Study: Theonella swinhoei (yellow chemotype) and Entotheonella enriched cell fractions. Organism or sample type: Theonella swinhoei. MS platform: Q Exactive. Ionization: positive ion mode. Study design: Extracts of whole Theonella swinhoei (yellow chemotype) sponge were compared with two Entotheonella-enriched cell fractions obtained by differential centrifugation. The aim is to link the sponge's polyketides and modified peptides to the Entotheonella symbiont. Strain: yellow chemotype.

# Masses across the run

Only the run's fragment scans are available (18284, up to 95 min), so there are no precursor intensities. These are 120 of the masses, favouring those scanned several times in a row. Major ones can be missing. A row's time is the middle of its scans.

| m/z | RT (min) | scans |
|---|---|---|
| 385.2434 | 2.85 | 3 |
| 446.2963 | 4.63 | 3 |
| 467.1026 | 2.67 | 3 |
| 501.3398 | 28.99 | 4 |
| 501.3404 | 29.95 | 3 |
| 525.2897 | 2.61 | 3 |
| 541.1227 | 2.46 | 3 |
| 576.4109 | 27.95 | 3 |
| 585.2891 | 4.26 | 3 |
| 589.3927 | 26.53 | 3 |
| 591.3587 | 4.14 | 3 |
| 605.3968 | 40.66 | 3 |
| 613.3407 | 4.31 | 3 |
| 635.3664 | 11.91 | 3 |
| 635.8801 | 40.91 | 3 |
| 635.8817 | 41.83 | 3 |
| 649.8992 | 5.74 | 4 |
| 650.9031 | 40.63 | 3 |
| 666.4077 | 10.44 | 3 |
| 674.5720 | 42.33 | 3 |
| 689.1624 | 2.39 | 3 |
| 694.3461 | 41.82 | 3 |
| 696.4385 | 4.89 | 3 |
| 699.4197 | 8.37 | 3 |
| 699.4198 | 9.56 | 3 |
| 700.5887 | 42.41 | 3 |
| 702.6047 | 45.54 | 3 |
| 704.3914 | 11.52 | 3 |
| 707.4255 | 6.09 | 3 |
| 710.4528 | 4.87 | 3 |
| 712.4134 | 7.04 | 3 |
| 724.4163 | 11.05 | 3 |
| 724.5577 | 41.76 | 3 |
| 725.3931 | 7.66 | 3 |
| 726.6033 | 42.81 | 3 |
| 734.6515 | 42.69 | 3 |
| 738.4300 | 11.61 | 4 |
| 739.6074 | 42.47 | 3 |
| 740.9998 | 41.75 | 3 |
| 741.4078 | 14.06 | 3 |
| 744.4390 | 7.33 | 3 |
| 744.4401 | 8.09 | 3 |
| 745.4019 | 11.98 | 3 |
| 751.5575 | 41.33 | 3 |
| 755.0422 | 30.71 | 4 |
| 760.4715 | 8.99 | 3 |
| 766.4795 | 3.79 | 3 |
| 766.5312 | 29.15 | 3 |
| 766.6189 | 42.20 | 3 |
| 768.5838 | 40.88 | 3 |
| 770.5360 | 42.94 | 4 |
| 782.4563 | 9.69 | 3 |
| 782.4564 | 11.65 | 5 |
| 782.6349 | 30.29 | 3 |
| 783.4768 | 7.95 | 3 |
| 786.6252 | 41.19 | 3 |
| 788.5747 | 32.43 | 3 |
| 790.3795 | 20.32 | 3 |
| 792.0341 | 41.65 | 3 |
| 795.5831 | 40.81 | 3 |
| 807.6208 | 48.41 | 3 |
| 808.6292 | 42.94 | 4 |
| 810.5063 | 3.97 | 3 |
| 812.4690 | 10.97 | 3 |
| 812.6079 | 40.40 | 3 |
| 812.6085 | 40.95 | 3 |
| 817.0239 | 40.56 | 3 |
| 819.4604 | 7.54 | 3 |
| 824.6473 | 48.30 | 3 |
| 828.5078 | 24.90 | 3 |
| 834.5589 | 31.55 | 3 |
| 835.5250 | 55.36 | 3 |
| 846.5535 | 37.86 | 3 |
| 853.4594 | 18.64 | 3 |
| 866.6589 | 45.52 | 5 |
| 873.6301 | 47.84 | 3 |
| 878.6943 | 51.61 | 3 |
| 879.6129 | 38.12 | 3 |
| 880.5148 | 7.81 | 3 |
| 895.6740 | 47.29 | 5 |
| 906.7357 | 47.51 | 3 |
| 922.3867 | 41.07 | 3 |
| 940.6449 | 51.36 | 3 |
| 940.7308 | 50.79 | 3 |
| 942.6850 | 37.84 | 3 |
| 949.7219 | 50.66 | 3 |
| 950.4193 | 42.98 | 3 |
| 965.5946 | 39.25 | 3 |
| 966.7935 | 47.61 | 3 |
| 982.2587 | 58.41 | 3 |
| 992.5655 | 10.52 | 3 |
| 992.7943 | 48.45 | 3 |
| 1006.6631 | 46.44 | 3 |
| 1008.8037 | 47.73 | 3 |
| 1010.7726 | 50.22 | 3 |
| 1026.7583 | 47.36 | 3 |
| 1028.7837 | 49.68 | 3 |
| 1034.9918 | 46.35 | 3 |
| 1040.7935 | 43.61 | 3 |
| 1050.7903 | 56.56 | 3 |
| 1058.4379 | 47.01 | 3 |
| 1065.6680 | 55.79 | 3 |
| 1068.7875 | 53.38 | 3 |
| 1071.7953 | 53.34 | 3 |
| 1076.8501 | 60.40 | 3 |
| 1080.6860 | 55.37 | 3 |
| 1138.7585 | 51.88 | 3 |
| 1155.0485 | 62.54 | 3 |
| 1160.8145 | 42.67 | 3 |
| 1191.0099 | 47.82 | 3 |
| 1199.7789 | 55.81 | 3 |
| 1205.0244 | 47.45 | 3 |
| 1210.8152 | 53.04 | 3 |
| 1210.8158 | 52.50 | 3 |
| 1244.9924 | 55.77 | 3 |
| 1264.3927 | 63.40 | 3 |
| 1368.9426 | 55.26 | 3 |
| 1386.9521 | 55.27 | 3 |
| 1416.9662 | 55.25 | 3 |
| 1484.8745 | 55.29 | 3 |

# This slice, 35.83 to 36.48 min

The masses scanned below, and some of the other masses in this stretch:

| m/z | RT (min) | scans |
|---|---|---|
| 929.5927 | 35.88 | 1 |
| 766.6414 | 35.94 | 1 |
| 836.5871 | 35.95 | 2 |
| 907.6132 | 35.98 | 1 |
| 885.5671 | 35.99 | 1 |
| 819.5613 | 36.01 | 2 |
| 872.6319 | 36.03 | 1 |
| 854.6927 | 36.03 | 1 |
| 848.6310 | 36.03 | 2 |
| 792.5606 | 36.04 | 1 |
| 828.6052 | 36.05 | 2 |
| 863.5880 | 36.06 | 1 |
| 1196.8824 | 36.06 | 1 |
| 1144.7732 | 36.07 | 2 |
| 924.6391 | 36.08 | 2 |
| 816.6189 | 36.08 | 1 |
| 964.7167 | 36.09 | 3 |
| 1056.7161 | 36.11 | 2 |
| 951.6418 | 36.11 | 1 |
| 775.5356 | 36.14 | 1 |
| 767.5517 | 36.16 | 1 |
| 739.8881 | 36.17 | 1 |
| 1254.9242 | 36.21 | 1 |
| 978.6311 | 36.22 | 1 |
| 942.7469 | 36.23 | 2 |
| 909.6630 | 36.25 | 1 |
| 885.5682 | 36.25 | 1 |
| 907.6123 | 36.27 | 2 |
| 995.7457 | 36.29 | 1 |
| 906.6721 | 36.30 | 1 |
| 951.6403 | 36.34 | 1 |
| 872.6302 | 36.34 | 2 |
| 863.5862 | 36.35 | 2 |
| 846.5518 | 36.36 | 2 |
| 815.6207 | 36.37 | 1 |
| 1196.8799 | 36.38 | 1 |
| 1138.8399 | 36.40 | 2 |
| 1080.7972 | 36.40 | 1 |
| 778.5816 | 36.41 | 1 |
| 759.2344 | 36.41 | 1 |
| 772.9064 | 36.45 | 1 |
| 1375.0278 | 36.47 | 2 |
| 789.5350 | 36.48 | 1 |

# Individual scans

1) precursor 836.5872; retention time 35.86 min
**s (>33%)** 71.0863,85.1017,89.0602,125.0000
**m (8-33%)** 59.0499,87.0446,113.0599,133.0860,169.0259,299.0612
Low-mass fragments fit 89.0602 C4H9O2+, 87.0446 C4H7O2+, 85.1017 C6H13+, 71.0863 C5H11+, 59.0499 C3H7O+.

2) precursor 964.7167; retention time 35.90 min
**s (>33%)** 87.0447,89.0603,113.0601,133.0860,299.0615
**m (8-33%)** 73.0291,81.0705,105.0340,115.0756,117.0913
Tentative composition C48H102NO17+. This spectrum alone may not be enough to confirm it. Estimated probability 0.62.
Candidates for C48H98O17 [M+NH4]+, with the chance of each:
- CCCCCCCCCCOCC(C)OCC(C)OCC(C)OCC(C)OCC(C)OCC(C)OCCOCCOCCOCCOCCOCCOCCOCCOCCOCCO (in silico): 10%
- something else: 90%
Assigned peaks:
- 117.0913 = C6H13O2+
- 115.0756 = C6H11O2+
- 113.0601 = C6H9O2+
- 105.0340 = C7H5O+
- 89.0603 = C4H9O2+
- 87.0447 = C4H7O2+
- 81.0705 = C6H9+
- 73.0291 = C3H5O2+

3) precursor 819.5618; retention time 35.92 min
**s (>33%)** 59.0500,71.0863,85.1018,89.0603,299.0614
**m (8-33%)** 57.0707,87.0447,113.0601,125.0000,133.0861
Low-mass fragments fit 89.0603 C4H9O2+, 87.0447 C4H7O2+, 85.1018 C6H13+, 71.0863 C5H11+, 59.0500 C3H7O+, 57.0707 C4H9+.

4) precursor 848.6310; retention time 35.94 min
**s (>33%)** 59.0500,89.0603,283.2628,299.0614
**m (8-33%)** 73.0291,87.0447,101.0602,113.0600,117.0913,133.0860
Tentative composition C42H90NO15+. This spectrum alone may not be enough to confirm it. Estimated probability 0.52.
Candidates for C42H86O15 [M+NH4]+, with the chance of each:
- CCCCCCCCCCOCC(C)OCC(C)OCC(C)OCC(C)OCCOCCOCCOCCOCCOCCOCCOCCOCCOCCO (in silico): 10%
- something else: 90%
Assigned peaks:
- 283.2628 = C18H35O2+
- 117.0913 = C6H13O2+
- 113.0600 = C6H9O2+
- 101.0602 = C5H9O2+
- 89.0603 = C4H9O2+
- 87.0447 = C4H7O2+
- 73.0291 = C3H5O2+
- 59.0500 = C3H7O+

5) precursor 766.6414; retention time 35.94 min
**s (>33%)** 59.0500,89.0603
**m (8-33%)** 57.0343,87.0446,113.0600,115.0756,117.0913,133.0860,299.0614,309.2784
Low-mass fragments fit 89.0603 C4H9O2+, 87.0446 C4H7O2+, 59.0500 C3H7O+, 57.0343 C3H5O+.

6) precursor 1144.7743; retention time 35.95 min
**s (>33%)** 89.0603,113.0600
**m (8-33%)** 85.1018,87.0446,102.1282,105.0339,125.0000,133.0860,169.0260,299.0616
Low-mass fragments fit 102.1282 C6H16N+, 89.0603 C4H9O2+, 87.0446 C4H7O2+, 85.1018 C6H13+.

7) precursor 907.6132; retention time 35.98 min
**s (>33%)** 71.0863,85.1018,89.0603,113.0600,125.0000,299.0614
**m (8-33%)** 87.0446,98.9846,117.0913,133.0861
Tentative composition C44H92O16P+. This ion alone may not settle the call. Estimated probability 0.76.
Assigned peaks:
- 125.0000 = C2H6O4P+
- 117.0913 = C6H13O2+
- 113.0600 = C6H9O2+
- 98.9846 = H4O4P+
- 89.0603 = C4H9O2+
- 87.0446 = C4H7O2+
- 85.1018 = C6H13+
- 71.0863 = C5H11+

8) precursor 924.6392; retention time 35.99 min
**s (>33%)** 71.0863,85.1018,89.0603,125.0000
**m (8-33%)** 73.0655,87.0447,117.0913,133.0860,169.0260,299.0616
[M+NH4]+ of C44H91O16P; a weak lead is CCCCCCCCCCOCCOCCOCCOCCOCCOCCOP(=O)(O)OCCOCCOCCOCCOCCOCCOCCCCCCCCCC or something close to it. Estimated probability 0.51.
Candidates for C44H91O16P [M+NH4]+, with the chance of each:
- CCCCCCCCCCOCCOCCOCCOCCOCCOCCOP(=O)(O)OCCOCCOCCOCCOCCOCCOCCCCCCCCCC: 37%
- something else: 63%
Assigned peaks:
- 169.0260 = C4H10O5P+
- 125.0000 = C2H6O4P+
- 117.0913 = C6H13O2+
- 89.0603 = C4H9O2+
- 87.0447 = C4H7O2+
- 85.1018 = C6H13+
- 73.0655 = C4H9O+
- 71.0863 = C5H11+

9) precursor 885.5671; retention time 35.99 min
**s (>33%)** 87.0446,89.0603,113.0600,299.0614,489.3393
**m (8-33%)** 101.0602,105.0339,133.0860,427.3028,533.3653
Low-mass fragments fit 89.0603 C4H9O2+, 87.0446 C4H7O2+.

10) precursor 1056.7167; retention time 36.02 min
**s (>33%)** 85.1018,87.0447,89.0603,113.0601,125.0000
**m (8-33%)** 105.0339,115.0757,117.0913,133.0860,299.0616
Low-mass fragments fit 89.0603 C4H9O2+, 87.0447 C4H7O2+, 85.1018 C6H13+.

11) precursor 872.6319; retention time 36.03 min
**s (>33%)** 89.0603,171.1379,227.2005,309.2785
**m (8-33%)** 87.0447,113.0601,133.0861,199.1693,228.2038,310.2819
Tentative composition C44H90NO15+. This spectrum alone may not be enough to confirm it. Estimated probability 0.63.
Candidates for C44H86O15 [M+NH4]+, with the chance of each:
- CCCCCCCCC=CCCCCCCCC(=O)OCCOCCOCCOCCOCCOCCOCCOCCOCCOCCOCCOCCOCCO (in silico): 11%
- something else: 89%
Assigned peaks:
- 309.2785 = C20H37O2+
- 227.2005 = C14H27O2+
- 199.1693 = C12H23O2+
- 171.1379 = C10H19O2+
- 113.0601 = C6H9O2+
- 89.0603 = C4H9O2+
- 87.0447 = C4H7O2+

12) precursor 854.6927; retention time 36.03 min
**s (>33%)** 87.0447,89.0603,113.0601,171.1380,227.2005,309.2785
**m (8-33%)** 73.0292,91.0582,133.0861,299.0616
Low-mass fragments fit 89.0603 C4H9O2+, 87.0447 C4H7O2+, 73.0292 C3H5O2+.

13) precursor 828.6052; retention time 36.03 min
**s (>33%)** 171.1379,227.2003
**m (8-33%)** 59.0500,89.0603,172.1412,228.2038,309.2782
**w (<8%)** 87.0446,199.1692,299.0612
[M+NH4]+ of C42H82O14; a weak lead is CCCCCCCCCCCC(=O)OCCOCCOCCOCCOCCOCCOCCOCCOCCOCCOCCOC(=O)CCCCCCC or something close to it. Estimated probability 0.53. Likely class: Glycerolipids.
Candidates for C42H82O14 [M+NH4]+, with the chance of each:
- CCCCCCCCCCCC(=O)OCCOCCOCCOCCOCCOCCOCCOCCOCCOCCOCCOC(=O)CCCCCCC: 43%
- something else: 57%
Assigned peaks:
- 309.2782 = C20H37O2+
- 227.2003 = C14H27O2+
- 199.1692 = C12H23O2+
- 171.1379 = C10H19O2+
- 89.0603 = C4H9O2+
- 87.0446 = C4H7O2+
- 59.0500 = C3H7O+

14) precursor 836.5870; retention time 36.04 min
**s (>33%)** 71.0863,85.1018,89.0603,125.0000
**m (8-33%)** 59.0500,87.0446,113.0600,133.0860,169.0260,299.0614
Low-mass fragments fit 89.0603 C4H9O2+, 87.0446 C4H7O2+, 85.1018 C6H13+, 71.0863 C5H11+, 59.0500 C3H7O+.

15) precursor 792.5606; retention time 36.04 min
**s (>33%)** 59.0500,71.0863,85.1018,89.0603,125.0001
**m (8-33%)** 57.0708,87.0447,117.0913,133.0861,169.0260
Low-mass fragments fit 89.0603 C4H9O2+, 87.0447 C4H7O2+, 85.1018 C6H13+, 71.0863 C5H11+, 59.0500 C3H7O+, 57.0708 C4H9+.

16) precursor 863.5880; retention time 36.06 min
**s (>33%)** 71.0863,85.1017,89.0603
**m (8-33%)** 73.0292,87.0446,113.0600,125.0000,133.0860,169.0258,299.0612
Low-mass fragments fit 89.0603 C4H9O2+, 87.0446 C4H7O2+, 85.1017 C6H13+, 73.0292 C3H5O2+, 71.0863 C5H11+.

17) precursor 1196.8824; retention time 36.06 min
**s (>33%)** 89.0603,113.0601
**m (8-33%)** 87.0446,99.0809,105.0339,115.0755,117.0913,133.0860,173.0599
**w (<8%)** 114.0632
Low-mass fragments fit 89.0603 C4H9O2+, 87.0446 C4H7O2+.

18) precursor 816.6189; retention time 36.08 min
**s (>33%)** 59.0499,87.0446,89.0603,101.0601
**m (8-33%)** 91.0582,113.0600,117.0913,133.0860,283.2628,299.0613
Low-mass fragments fit 89.0603 C4H9O2+, 87.0446 C4H7O2+, 59.0499 C3H7O+.

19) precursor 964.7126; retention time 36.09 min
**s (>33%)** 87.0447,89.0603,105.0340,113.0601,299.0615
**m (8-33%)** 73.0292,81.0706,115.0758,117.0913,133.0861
Tentative composition C48H102NO17+. This spectrum alone may not be enough to confirm it. Estimated probability 0.64.
Candidates for C48H98O17 [M+NH4]+, with the chance of each:
- CCCCCCCCCCOCC(C)OCC(C)OCC(C)OCC(C)OCC(C)OCC(C)OCCOCCOCCOCCOCCOCCOCCOCCOCCOCCO (in silico): 10%
- something else: 90%
Assigned peaks:
- 117.0913 = C6H13O2+
- 115.0758 = C6H11O2+
- 113.0601 = C6H9O2+
- 105.0340 = C7H5O+
- 89.0603 = C4H9O2+
- 87.0447 = C4H7O2+
- 81.0706 = C6H9+
- 73.0292 = C3H5O2+

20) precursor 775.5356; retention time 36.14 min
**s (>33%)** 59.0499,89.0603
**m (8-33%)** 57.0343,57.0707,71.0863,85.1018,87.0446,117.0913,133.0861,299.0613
Low-mass fragments fit 89.0603 C4H9O2+, 87.0446 C4H7O2+, 85.1018 C6H13+, 71.0863 C5H11+, 59.0499 C3H7O+, 57.0707 C4H9+, 57.0343 C3H5O+.

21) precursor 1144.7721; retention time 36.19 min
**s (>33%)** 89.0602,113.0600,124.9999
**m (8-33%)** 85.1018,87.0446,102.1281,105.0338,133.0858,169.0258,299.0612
Low-mass fragments fit 102.1281 C6H16N+, 89.0602 C4H9O2+, 87.0446 C4H7O2+, 85.1018 C6H13+.

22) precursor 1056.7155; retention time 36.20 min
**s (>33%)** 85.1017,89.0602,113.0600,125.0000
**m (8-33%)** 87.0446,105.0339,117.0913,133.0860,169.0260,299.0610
Low-mass fragments fit 89.0602 C4H9O2+, 87.0446 C4H7O2+, 85.1017 C6H13+.

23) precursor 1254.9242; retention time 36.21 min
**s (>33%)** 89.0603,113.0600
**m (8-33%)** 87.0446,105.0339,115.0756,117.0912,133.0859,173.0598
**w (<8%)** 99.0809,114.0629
Low-mass fragments fit 89.0603 C4H9O2+, 87.0446 C4H7O2+.

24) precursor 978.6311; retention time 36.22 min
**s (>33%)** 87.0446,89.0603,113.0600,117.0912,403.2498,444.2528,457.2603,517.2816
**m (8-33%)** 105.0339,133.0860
Low-mass fragments fit 89.0603 C4H9O2+, 87.0446 C4H7O2+.

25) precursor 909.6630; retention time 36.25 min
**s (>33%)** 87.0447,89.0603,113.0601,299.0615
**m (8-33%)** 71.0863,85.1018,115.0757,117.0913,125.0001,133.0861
Low-mass fragments fit 89.0603 C4H9O2+, 87.0447 C4H7O2+, 85.1018 C6H13+, 71.0863 C5H11+.

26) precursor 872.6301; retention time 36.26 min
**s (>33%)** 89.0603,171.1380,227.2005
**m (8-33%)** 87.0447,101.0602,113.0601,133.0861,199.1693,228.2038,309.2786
[M+NH4]+ of C44H86O15; a weak lead is CCCCCCCCCCCC(=O)OCCOCCOCCOCCOCCOCCOCCOCCOCCOCCOCCOCCOC(=O)CCCCCCC or something close to it. Estimated probability 0.70.
Assigned peaks:
- 309.2786 = C20H37O2+
- 227.2005 = C14H27O2+
- 199.1693 = C12H23O2+
- 171.1380 = C10H19O2+
- 113.0601 = C6H9O2+
- 101.0602 = C5H9O2+
- 89.0603 = C4H9O2+
- 87.0447 = C4H7O2+

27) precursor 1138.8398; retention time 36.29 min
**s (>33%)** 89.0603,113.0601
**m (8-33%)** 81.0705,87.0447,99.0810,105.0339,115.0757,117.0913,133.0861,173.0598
Low-mass fragments fit 89.0603 C4H9O2+, 87.0447 C4H7O2+, 81.0705 C6H9+.

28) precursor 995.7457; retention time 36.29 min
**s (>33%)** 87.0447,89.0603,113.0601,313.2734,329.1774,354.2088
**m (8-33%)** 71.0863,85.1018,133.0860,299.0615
Low-mass fragments fit 89.0603 C4H9O2+, 87.0447 C4H7O2+, 85.1018 C6H13+, 71.0863 C5H11+.

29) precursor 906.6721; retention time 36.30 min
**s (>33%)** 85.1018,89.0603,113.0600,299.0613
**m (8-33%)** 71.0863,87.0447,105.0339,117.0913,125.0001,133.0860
Low-mass fragments fit 89.0603 C4H9O2+, 87.0447 C4H7O2+, 85.1018 C6H13+, 71.0863 C5H11+.

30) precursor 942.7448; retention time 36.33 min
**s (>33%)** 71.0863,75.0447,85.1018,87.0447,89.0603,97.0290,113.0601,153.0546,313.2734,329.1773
Low-mass fragments fit 89.0603 C4H9O2+, 87.0447 C4H7O2+, 85.1018 C6H13+, 75.0447 C3H7O2+, 71.0863 C5H11+.

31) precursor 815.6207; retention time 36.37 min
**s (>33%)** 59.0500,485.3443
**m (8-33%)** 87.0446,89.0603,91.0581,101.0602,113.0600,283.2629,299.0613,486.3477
Low-mass fragments fit 89.0603 C4H9O2+, 87.0446 C4H7O2+, 59.0500 C3H7O+.

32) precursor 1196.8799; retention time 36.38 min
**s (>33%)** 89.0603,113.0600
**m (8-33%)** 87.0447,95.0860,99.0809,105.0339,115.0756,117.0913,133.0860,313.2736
Low-mass fragments fit 89.0603 C4H9O2+, 87.0447 C4H7O2+.

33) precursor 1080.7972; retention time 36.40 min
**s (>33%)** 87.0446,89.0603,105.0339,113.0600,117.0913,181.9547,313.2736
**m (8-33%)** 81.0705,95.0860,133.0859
Low-mass fragments fit 89.0603 C4H9O2+, 87.0446 C4H7O2+, 81.0705 C6H9+.

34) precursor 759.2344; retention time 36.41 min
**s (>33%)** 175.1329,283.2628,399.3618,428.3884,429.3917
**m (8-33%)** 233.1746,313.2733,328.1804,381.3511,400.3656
Level 4: C33H49BrCl2N6O5 | [M+H]+.
Assigned peaks:
- 175.1329 = C9H19O3+

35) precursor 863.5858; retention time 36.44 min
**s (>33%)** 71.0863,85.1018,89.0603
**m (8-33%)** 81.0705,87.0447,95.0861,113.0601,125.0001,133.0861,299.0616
Low-mass fragments fit 89.0603 C4H9O2+, 87.0447 C4H7O2+, 85.1018 C6H13+, 81.0705 C6H9+, 71.0863 C5H11+.

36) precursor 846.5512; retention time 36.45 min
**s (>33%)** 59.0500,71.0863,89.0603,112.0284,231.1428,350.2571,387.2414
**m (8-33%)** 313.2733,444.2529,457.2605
Low-mass fragments fit 89.0603 C4H9O2+, 71.0863 C5H11+, 59.0500 C3H7O+.

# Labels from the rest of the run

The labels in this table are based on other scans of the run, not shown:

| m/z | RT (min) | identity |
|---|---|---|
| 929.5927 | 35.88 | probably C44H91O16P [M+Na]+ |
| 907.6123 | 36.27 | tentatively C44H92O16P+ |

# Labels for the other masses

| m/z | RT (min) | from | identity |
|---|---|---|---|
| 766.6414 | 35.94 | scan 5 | unknown |
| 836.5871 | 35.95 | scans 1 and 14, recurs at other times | unknown (perhaps background, or a peak's tail) |
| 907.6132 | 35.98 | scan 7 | tentatively C44H92O16P+ |
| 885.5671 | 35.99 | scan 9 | unknown |
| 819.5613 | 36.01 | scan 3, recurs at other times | unknown (perhaps background, or a peak's tail) |
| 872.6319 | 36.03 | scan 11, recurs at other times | tentatively C44H90NO15+ (perhaps background, or a peak's tail) |
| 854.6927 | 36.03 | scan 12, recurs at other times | unknown (perhaps background, or a peak's tail) |
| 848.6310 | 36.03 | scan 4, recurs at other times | tentatively C42H90NO15+ (perhaps background, or a peak's tail) |
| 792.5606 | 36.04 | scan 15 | unknown |
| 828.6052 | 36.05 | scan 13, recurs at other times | tentatively CCCCCCCCCCCC(=O)OCCOCCOCCOCCOCCOCCOCCOCCOCCOCCOCCOC(=O)CCCCCCC or an isomer, C42H82O14 [M+NH4]+, usually a lab contaminant (perhaps background, or a peak's tail) |
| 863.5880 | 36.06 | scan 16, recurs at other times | unknown (perhaps background, or a peak's tail) |
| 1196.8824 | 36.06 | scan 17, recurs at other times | unknown (perhaps background, or a peak's tail) |
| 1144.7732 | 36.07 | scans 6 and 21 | unknown |
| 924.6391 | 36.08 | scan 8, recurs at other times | tentatively CCCCCCCCCCOCCOCCOCCOCCOCCOCCOP(=O)(O)OCCOCCOCCOCCOCCOCCOCCCCCCCCCC or an isomer, C44H91O16P [M+NH4]+, usually a lab contaminant (perhaps background, or a peak's tail) |
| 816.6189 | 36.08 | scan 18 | unknown |
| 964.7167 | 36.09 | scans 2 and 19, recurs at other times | tentatively C48H102NO17+ (perhaps background, or a peak's tail) |
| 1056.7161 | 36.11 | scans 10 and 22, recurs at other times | unknown (perhaps background, or a peak's tail) |
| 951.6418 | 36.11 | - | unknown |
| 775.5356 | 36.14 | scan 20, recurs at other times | unknown (perhaps background, or a peak's tail) |
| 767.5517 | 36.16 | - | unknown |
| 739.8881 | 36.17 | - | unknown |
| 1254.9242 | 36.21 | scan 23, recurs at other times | unknown (perhaps background, or a peak's tail) |
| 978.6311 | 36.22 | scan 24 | unknown |
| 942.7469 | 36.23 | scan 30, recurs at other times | unknown (perhaps background, or a peak's tail) |
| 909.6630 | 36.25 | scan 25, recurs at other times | unknown (perhaps background, or a peak's tail) |
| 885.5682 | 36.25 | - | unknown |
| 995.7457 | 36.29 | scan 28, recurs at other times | unknown (perhaps background, or a peak's tail) |
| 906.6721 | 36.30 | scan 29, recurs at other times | unknown (perhaps background, or a peak's tail) |
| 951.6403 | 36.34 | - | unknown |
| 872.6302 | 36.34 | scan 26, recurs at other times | tentatively CCCCCCCCCCCC(=O)OCCOCCOCCOCCOCCOCCOCCOCCOCCOCCOCCOCCOC(=O)CCCCCCC or an isomer, C44H86O15 [M+NH4]+, usually a lab contaminant (perhaps background, or a peak's tail) |
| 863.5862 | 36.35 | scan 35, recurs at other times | unknown (perhaps background, or a peak's tail) |
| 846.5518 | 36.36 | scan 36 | unknown |
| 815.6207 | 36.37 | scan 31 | unknown |
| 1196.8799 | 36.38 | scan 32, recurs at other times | unknown (perhaps background, or a peak's tail) |
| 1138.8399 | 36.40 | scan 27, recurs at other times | unknown (perhaps background, or a peak's tail) |
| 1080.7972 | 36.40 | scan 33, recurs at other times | unknown (perhaps background, or a peak's tail) |
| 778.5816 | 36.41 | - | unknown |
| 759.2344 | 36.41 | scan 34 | probably C33H49BrCl2N6O5 [M+H]+ |
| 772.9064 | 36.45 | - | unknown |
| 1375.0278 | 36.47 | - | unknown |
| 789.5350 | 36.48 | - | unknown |